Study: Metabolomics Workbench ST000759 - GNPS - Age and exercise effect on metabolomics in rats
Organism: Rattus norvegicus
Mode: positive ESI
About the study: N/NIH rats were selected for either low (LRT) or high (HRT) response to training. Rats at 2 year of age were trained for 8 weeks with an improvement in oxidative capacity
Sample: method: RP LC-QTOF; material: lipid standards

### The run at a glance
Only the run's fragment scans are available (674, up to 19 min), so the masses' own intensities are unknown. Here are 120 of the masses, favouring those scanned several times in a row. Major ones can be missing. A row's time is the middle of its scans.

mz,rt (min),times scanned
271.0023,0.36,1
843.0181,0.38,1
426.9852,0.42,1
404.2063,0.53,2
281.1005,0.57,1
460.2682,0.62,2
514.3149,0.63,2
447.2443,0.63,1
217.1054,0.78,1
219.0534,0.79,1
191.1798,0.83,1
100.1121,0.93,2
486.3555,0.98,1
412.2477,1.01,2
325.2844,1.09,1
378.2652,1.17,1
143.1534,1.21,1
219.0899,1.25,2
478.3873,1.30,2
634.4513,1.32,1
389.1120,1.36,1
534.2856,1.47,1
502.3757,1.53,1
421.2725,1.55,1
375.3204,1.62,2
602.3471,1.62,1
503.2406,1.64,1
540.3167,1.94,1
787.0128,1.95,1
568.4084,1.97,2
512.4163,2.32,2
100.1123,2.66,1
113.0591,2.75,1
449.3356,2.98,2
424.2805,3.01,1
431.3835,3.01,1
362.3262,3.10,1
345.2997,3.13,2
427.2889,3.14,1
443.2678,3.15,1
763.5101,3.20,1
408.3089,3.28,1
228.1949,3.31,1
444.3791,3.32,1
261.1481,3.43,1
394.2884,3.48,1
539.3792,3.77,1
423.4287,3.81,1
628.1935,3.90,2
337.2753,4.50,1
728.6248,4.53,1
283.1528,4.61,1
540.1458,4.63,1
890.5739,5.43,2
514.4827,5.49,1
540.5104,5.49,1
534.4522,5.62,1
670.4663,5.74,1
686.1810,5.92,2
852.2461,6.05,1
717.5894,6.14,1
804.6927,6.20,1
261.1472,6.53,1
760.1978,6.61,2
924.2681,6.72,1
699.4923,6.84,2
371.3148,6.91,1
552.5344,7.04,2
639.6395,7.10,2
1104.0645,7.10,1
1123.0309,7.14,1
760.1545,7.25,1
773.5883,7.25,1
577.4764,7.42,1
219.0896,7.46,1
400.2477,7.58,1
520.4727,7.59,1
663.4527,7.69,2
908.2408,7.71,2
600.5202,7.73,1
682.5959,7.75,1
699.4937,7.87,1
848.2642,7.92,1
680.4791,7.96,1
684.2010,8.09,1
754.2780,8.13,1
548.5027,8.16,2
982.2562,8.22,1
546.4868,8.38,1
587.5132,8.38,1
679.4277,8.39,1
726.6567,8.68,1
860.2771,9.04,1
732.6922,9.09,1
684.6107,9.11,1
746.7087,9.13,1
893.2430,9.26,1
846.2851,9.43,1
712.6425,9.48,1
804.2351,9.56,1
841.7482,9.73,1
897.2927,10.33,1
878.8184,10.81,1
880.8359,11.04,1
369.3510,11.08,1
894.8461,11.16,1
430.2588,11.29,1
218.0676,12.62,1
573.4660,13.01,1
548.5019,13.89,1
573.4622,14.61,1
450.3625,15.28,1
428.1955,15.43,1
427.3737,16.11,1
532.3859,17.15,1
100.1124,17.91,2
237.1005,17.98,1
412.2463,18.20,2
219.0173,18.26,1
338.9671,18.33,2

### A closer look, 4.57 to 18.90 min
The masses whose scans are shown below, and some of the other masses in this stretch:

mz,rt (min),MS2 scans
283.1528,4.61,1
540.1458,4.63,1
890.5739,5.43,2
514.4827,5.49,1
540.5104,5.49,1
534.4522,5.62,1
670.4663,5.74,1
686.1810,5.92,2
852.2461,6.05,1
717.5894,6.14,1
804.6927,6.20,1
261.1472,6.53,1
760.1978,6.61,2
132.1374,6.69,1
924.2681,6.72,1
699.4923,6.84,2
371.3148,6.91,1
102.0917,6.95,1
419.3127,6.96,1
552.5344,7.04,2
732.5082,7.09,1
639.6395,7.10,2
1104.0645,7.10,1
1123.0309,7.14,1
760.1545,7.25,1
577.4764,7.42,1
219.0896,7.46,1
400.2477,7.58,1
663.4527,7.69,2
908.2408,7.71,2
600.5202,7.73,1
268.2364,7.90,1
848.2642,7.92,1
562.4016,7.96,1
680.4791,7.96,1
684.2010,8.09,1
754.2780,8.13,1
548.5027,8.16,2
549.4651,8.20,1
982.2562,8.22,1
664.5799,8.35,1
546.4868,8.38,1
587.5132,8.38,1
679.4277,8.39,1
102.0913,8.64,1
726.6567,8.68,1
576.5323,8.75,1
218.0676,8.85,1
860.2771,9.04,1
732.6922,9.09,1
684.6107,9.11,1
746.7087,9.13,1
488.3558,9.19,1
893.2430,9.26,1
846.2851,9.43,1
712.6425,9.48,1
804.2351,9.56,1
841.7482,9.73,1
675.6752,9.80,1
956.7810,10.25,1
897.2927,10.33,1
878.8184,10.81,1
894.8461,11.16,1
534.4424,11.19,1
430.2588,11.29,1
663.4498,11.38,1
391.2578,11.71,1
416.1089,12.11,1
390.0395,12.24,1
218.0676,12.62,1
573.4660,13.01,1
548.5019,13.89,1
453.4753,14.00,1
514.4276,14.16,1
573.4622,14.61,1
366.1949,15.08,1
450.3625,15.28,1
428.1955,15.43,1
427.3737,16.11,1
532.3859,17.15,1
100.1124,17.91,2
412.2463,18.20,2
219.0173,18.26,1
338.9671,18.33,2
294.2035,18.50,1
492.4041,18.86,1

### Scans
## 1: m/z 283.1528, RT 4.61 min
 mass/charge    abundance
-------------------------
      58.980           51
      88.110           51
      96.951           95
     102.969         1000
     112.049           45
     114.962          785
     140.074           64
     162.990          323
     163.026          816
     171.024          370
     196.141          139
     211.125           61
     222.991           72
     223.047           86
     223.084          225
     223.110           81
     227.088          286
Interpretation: Ion C12H28O3PS+, likely [M+H]+ of C12H27O3PS; structure open.

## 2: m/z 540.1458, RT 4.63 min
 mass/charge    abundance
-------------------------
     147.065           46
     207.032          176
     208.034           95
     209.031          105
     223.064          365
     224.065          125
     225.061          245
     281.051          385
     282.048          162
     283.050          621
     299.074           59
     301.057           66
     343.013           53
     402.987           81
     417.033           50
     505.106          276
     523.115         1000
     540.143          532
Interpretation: Mass differences fit NH3 to 523.115, H2O + NH3 to 505.106.

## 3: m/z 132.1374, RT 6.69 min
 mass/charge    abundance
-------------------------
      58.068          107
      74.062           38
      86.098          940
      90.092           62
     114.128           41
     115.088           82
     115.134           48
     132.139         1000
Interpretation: Tentative composition C7H18NO+. The call may need more than this one scan. Some main peaks are unassigned, so the spectrum may be mixed.

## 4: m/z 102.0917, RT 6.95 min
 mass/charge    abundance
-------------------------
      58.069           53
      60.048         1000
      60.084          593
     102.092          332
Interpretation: Tentative composition C5H12NO+.

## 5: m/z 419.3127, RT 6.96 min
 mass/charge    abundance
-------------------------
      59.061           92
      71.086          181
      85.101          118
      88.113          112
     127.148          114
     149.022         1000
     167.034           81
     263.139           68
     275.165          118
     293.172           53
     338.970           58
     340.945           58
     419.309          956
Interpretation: Small ions: 127.148 C9H19+, 88.113 C5H14N+, 85.101 C6H13+, 71.086 C5H11+, 59.061 C2H7N2+.

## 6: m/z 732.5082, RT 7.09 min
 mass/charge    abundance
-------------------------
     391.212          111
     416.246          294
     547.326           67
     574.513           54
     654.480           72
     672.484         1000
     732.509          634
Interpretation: Mass differences fit C2H4O2 to 672.484. Formula candidates: C42H70NO9+ 0.13.

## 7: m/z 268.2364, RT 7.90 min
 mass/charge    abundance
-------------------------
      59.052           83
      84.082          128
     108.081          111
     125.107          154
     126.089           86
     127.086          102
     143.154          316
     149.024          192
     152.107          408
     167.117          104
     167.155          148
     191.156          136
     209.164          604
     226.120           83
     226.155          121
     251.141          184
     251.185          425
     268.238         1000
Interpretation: Mass differences fit C3H9N to 209.164. Small ions: 167.155 C10H19N2+, 143.154 C8H19N2+, 108.081 C7H10N+.

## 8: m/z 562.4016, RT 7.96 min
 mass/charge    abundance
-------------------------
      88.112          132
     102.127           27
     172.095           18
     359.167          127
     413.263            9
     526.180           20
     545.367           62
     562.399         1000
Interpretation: Small ions: 102.127 C6H16N+, 88.112 C5H14N+.

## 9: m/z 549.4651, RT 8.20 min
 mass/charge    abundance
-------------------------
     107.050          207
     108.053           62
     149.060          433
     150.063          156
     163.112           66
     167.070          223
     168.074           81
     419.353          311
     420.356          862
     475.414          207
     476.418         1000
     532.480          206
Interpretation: Formula candidates: C33H61N2O4+ 0.09.

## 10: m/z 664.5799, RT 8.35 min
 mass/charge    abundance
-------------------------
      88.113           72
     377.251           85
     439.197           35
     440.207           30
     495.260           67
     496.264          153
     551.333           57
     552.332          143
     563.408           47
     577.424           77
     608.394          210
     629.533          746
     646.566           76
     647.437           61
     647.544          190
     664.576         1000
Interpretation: Mass differences fit H2O to 646.566. Small ions: 88.113 C5H14N+. Formula candidates: C41H79NO3P+ 0.08.

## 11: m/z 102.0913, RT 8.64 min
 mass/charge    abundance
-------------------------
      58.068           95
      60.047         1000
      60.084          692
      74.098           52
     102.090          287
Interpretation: Tentative composition C5H12NO+.

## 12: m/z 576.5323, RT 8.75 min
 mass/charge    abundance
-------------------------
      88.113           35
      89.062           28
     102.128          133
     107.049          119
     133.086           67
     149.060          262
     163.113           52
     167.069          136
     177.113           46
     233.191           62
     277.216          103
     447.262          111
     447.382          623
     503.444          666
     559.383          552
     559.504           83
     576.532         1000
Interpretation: Tentatively icosyl 3-(3,5-ditert-butyl-4-hydroxyphenyl)propanoate, CCCCCCCCCCCCCCCCCCCCOC(=O)CCc1cc(C(C)(C)C)c(O)c(C(C)(C)C)c1 or a related isomer (C37H66O3, [M+NH4]+). Confidence 0.51. Class: Fatty Acyls.
Assigned peaks:
- 576.532: precursor
- 559.504: C37H67O3+
- 503.444: C33H59O3+
- 447.382: C29H51O3+
- 277.216: C18H29O2+
- 233.191: C16H25O+
- 167.069: C9H11O3+
- 163.113: C11H15O+
- 149.060: C9H9O2+
- 107.049: C7H7O+

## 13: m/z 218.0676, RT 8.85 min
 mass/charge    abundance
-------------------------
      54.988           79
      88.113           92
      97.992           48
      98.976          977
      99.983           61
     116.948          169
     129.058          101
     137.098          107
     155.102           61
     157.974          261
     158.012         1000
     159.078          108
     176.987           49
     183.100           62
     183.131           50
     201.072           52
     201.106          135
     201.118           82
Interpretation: Reads as calcium adduct ion (CaC5H17NO4Na+). Confidence 0.55.

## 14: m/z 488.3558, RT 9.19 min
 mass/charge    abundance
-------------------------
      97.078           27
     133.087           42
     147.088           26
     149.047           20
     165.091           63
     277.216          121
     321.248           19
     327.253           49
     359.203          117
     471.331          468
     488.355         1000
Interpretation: Tentatively CC(C)(C)CC(C)(C)c1ccc(OCCOCCOCCOCCOCCOCCO)cc1 or a related isomer (C26H46O7, [M+NH4]+). Confidence 0.53. Class: Benzene and substituted derivatives.
Assigned peaks:
- 488.355: precursor
- 471.331: C26H47O7+
- 359.203: C18H31O7+
- 327.253: C19H35O4+
- 165.091: C10H13O2+
Candidates for C26H46O7 [M+NH4]+, with the chance of each:
- CC(C)(C)CC(C)(C)c1ccc(OCCOCCOCCOCCOCCOCCO)cc1: 0.44
- none of these: 0.56

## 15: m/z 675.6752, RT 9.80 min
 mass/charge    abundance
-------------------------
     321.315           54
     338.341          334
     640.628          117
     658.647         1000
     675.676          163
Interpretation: Mass differences fit NH3 to 658.647. Formula candidates: C44H87N2O2+ 0.87. Under C44H87N2O2+: peaks explained: 658.647 C44H84NO2+, 338.341 C22H44NO+, 321.315 C22H41O+.

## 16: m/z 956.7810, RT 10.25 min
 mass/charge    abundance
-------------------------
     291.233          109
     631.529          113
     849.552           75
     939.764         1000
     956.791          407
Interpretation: Ion C59H106NO8+, likely [M+NH4]+ of C59H102O8; structure open. Confidence 0.75.
Assigned peaks:
- 956.791: precursor
- 939.764: C59H103O8+
- 631.529: C40H71O5+
- 291.233: C19H31O2+

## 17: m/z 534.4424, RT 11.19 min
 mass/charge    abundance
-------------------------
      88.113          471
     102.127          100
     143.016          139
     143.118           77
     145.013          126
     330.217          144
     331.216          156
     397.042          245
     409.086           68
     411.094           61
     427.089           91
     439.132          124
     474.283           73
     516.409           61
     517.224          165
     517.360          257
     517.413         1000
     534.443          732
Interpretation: Mass differences fit NH3 to 517.413. Small ions: 102.127 C6H16N+, 88.113 C5H14N+.

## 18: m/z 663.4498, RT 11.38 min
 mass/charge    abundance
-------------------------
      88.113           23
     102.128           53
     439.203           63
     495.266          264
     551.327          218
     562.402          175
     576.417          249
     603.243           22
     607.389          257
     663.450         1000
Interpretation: Tentative composition C42H64O4P+. The call may need more than this one scan. Confidence 0.61.
Assigned peaks:
- 663.450: precursor
- 607.389: C38H56O4P+
- 551.327: C34H48O4P+
- 495.266: C30H40O4P+
- 439.203: C26H32O4P+
Candidates for C42H63O4P [M+H]+, with the chance of each:
- Tris(2,4-di-tert-butylphenyl)phosphate, CC(C)(C)c1ccc(OP(=O)(Oc2ccc(C(C)(C)C)cc2C(C)(C)C)Oc2ccc(C(C)(C)C)cc2C(C)(C)C)c(C(C)(C)C)c1: 0.21
- tris(3,5-ditert-butylphenyl) phosphate, CC(C)(C)c1cc(OP(=O)(Oc2cc(C(C)(C)C)cc(C(C)(C)C)c2)Oc2cc(C(C)(C)C)cc(C(C)(C)C)c2)cc(C(C)(C)C)c1: 0.04
- tris(2,5-ditert-butylphenyl) phosphate, CC(C)(C)c1ccc(C(C)(C)C)c(OP(=O)(Oc2cc(C(C)(C)C)ccc2C(C)(C)C)Oc2cc(C(C)(C)C)ccc2C(C)(C)C)c1: 0.03
- tris(3,4-ditert-butylphenyl) phosphate, CC(C)(C)c1ccc(OP(=O)(Oc2ccc(C(C)(C)C)c(C(C)(C)C)c2)Oc2ccc(C(C)(C)C)c(C(C)(C)C)c2)cc1C(C)(C)C: 0.03
- none of these: 0.69

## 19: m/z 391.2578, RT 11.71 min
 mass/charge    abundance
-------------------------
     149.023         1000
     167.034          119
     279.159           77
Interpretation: Formula candidates: C22H35N2O4+ 0.25.

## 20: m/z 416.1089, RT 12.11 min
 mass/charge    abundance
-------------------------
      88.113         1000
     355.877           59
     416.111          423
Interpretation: Small ions: 88.113 C5H14N+. Formula candidates: C20H22N3O3S2+ 0.16.

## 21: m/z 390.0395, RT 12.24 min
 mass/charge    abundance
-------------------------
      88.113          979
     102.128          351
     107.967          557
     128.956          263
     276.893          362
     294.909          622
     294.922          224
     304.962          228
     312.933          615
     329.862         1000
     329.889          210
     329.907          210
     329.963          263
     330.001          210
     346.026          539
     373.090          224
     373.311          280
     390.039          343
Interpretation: Small ions: 102.128 C6H16N+, 88.113 C5H14N+.

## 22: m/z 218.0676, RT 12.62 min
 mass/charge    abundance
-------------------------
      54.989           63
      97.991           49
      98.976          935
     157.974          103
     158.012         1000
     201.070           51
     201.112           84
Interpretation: Reads as calcium adduct ion (CaC5H17NO4Na+). Confidence 0.55.

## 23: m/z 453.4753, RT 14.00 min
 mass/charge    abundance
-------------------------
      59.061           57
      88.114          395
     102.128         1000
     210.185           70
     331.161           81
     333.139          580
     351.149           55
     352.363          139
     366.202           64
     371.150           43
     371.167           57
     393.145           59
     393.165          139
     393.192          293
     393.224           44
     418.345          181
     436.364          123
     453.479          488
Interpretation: Small ions: 102.128 C6H16N+, 59.061 C2H7N2+.

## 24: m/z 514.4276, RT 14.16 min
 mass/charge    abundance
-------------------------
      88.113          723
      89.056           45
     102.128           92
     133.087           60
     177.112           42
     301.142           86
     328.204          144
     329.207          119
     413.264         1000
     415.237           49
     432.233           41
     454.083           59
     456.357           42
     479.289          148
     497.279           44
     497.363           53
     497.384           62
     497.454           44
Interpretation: Small ions: 102.128 C6H16N+, 88.113 C5H14N+.

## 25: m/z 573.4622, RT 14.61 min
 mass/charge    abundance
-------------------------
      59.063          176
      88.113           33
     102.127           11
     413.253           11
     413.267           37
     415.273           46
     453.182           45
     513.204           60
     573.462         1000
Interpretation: Small ions: 102.127 C6H16N+, 88.113 C5H14N+.

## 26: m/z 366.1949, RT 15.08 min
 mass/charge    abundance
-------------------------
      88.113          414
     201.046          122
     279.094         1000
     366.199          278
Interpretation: Small ions: 88.113 C5H14N+. Formula candidates: C25H24N3+ 0.22.

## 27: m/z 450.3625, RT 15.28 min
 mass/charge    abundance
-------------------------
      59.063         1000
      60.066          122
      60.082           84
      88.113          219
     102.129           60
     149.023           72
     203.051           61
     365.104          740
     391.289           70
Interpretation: Small ions: 102.129 C6H16N+, 88.113 C5H14N+, 60.082 C3H10N+.

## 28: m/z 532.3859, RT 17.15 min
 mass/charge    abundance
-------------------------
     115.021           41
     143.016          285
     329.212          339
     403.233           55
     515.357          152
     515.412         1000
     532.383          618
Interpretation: Tentative composition C28H54NO8+. Some main peaks are unassigned, so the spectrum may be mixed.

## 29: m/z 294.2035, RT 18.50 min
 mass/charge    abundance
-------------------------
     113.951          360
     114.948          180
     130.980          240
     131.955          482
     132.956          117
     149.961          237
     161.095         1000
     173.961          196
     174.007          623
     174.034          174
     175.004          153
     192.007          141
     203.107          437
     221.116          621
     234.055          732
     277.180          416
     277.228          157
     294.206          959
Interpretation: Tentative composition C17H28NO3+. Some main peaks are unassigned, so the spectrum may be mixed.

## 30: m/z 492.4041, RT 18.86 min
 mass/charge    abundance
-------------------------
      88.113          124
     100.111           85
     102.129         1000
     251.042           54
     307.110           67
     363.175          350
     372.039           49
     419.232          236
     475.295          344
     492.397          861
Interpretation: Small ions: 102.129 C6H16N+, 100.111 C6H14N+, 88.113 C5H14N+.

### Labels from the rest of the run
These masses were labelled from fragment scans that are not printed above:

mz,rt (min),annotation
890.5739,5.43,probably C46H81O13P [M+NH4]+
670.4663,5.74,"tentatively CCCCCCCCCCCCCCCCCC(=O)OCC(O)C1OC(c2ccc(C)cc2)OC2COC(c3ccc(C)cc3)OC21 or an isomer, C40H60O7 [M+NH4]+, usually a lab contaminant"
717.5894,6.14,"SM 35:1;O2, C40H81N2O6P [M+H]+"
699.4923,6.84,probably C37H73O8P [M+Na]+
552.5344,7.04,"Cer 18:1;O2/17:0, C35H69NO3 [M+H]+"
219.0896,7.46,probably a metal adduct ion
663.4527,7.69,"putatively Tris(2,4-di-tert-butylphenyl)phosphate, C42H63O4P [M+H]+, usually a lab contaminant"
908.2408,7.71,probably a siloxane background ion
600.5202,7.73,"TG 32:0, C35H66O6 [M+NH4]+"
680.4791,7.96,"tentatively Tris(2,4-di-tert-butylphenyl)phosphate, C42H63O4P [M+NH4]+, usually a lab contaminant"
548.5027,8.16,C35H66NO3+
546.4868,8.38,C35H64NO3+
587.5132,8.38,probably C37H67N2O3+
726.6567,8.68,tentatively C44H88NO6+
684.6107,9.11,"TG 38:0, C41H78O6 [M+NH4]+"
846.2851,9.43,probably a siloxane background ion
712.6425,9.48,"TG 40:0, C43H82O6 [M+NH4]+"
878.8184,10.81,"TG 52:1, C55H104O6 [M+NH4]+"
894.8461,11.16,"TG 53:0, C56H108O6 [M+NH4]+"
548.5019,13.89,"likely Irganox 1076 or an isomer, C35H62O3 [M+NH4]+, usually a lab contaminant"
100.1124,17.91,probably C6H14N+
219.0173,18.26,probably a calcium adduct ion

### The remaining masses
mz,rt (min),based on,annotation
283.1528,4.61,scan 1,probably C12H27O3PS [M+H]+
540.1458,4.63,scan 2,unlabelled
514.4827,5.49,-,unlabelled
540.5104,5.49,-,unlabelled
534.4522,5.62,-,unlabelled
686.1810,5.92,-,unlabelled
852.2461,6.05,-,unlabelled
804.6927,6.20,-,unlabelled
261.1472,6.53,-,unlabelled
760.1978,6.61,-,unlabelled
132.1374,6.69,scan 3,tentatively C7H18NO+ (the spectrum may be mixed)
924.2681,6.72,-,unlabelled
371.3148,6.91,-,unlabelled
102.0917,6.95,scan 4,tentatively C5H12NO+
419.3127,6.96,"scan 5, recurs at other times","unlabelled (perhaps background, or a peak's tail)"
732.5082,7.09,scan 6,unlabelled
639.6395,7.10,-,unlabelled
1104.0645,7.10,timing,probably [2M+H]+ of the molecule that gives 552.5344 (Cer 18:1;O2/17:0)
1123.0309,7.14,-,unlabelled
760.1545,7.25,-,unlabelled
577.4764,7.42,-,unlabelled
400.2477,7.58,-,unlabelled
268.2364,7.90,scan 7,unlabelled
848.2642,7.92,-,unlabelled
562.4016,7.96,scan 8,unlabelled
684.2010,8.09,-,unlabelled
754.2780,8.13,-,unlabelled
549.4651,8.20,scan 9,unlabelled
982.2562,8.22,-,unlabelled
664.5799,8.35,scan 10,unlabelled
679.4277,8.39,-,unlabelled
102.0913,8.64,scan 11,tentatively C5H12NO+
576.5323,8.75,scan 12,"tentatively icosyl 3-(3,5-ditert-butyl-4-hydroxyphenyl)propanoate or an isomer, C37H66O3 [M+NH4]+, usually a lab contaminant"
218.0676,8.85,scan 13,probably a calcium adduct ion
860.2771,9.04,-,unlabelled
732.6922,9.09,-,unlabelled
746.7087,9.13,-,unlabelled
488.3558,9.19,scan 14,"tentatively CC(C)(C)CC(C)(C)c1ccc(OCCOCCOCCOCCOCCOCCO)cc1 or an isomer, C26H46O7 [M+NH4]+, usually a lab contaminant"
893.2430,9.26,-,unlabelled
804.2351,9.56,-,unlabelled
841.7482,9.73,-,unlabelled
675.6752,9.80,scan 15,unlabelled
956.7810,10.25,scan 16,probably C59H102O8 [M+NH4]+
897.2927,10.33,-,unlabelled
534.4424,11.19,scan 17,unlabelled
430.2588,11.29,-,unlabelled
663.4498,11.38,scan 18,tentatively C42H64O4P+
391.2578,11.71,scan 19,unlabelled
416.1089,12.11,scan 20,unlabelled
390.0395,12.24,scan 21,unlabelled
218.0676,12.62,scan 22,probably a calcium adduct ion
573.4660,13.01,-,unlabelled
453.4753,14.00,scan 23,unlabelled
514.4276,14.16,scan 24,unlabelled
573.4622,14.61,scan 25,unlabelled
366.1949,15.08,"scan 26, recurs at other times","unlabelled (perhaps background, or a peak's tail)"
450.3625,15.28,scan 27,unlabelled
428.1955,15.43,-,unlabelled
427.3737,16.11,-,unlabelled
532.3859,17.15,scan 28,tentatively C28H54NO8+ (the spectrum may be mixed)
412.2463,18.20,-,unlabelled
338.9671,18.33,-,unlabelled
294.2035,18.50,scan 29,tentatively C17H28NO3+ (the spectrum may be mixed)
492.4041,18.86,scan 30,unlabelled

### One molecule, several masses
- At 7.04 min, 2 masses probably come from one molecule, Cer 18:1;O2/17:0 (C35H69NO3): 552.5344 [M+H]+ and 1104.0645 [2M+H]+.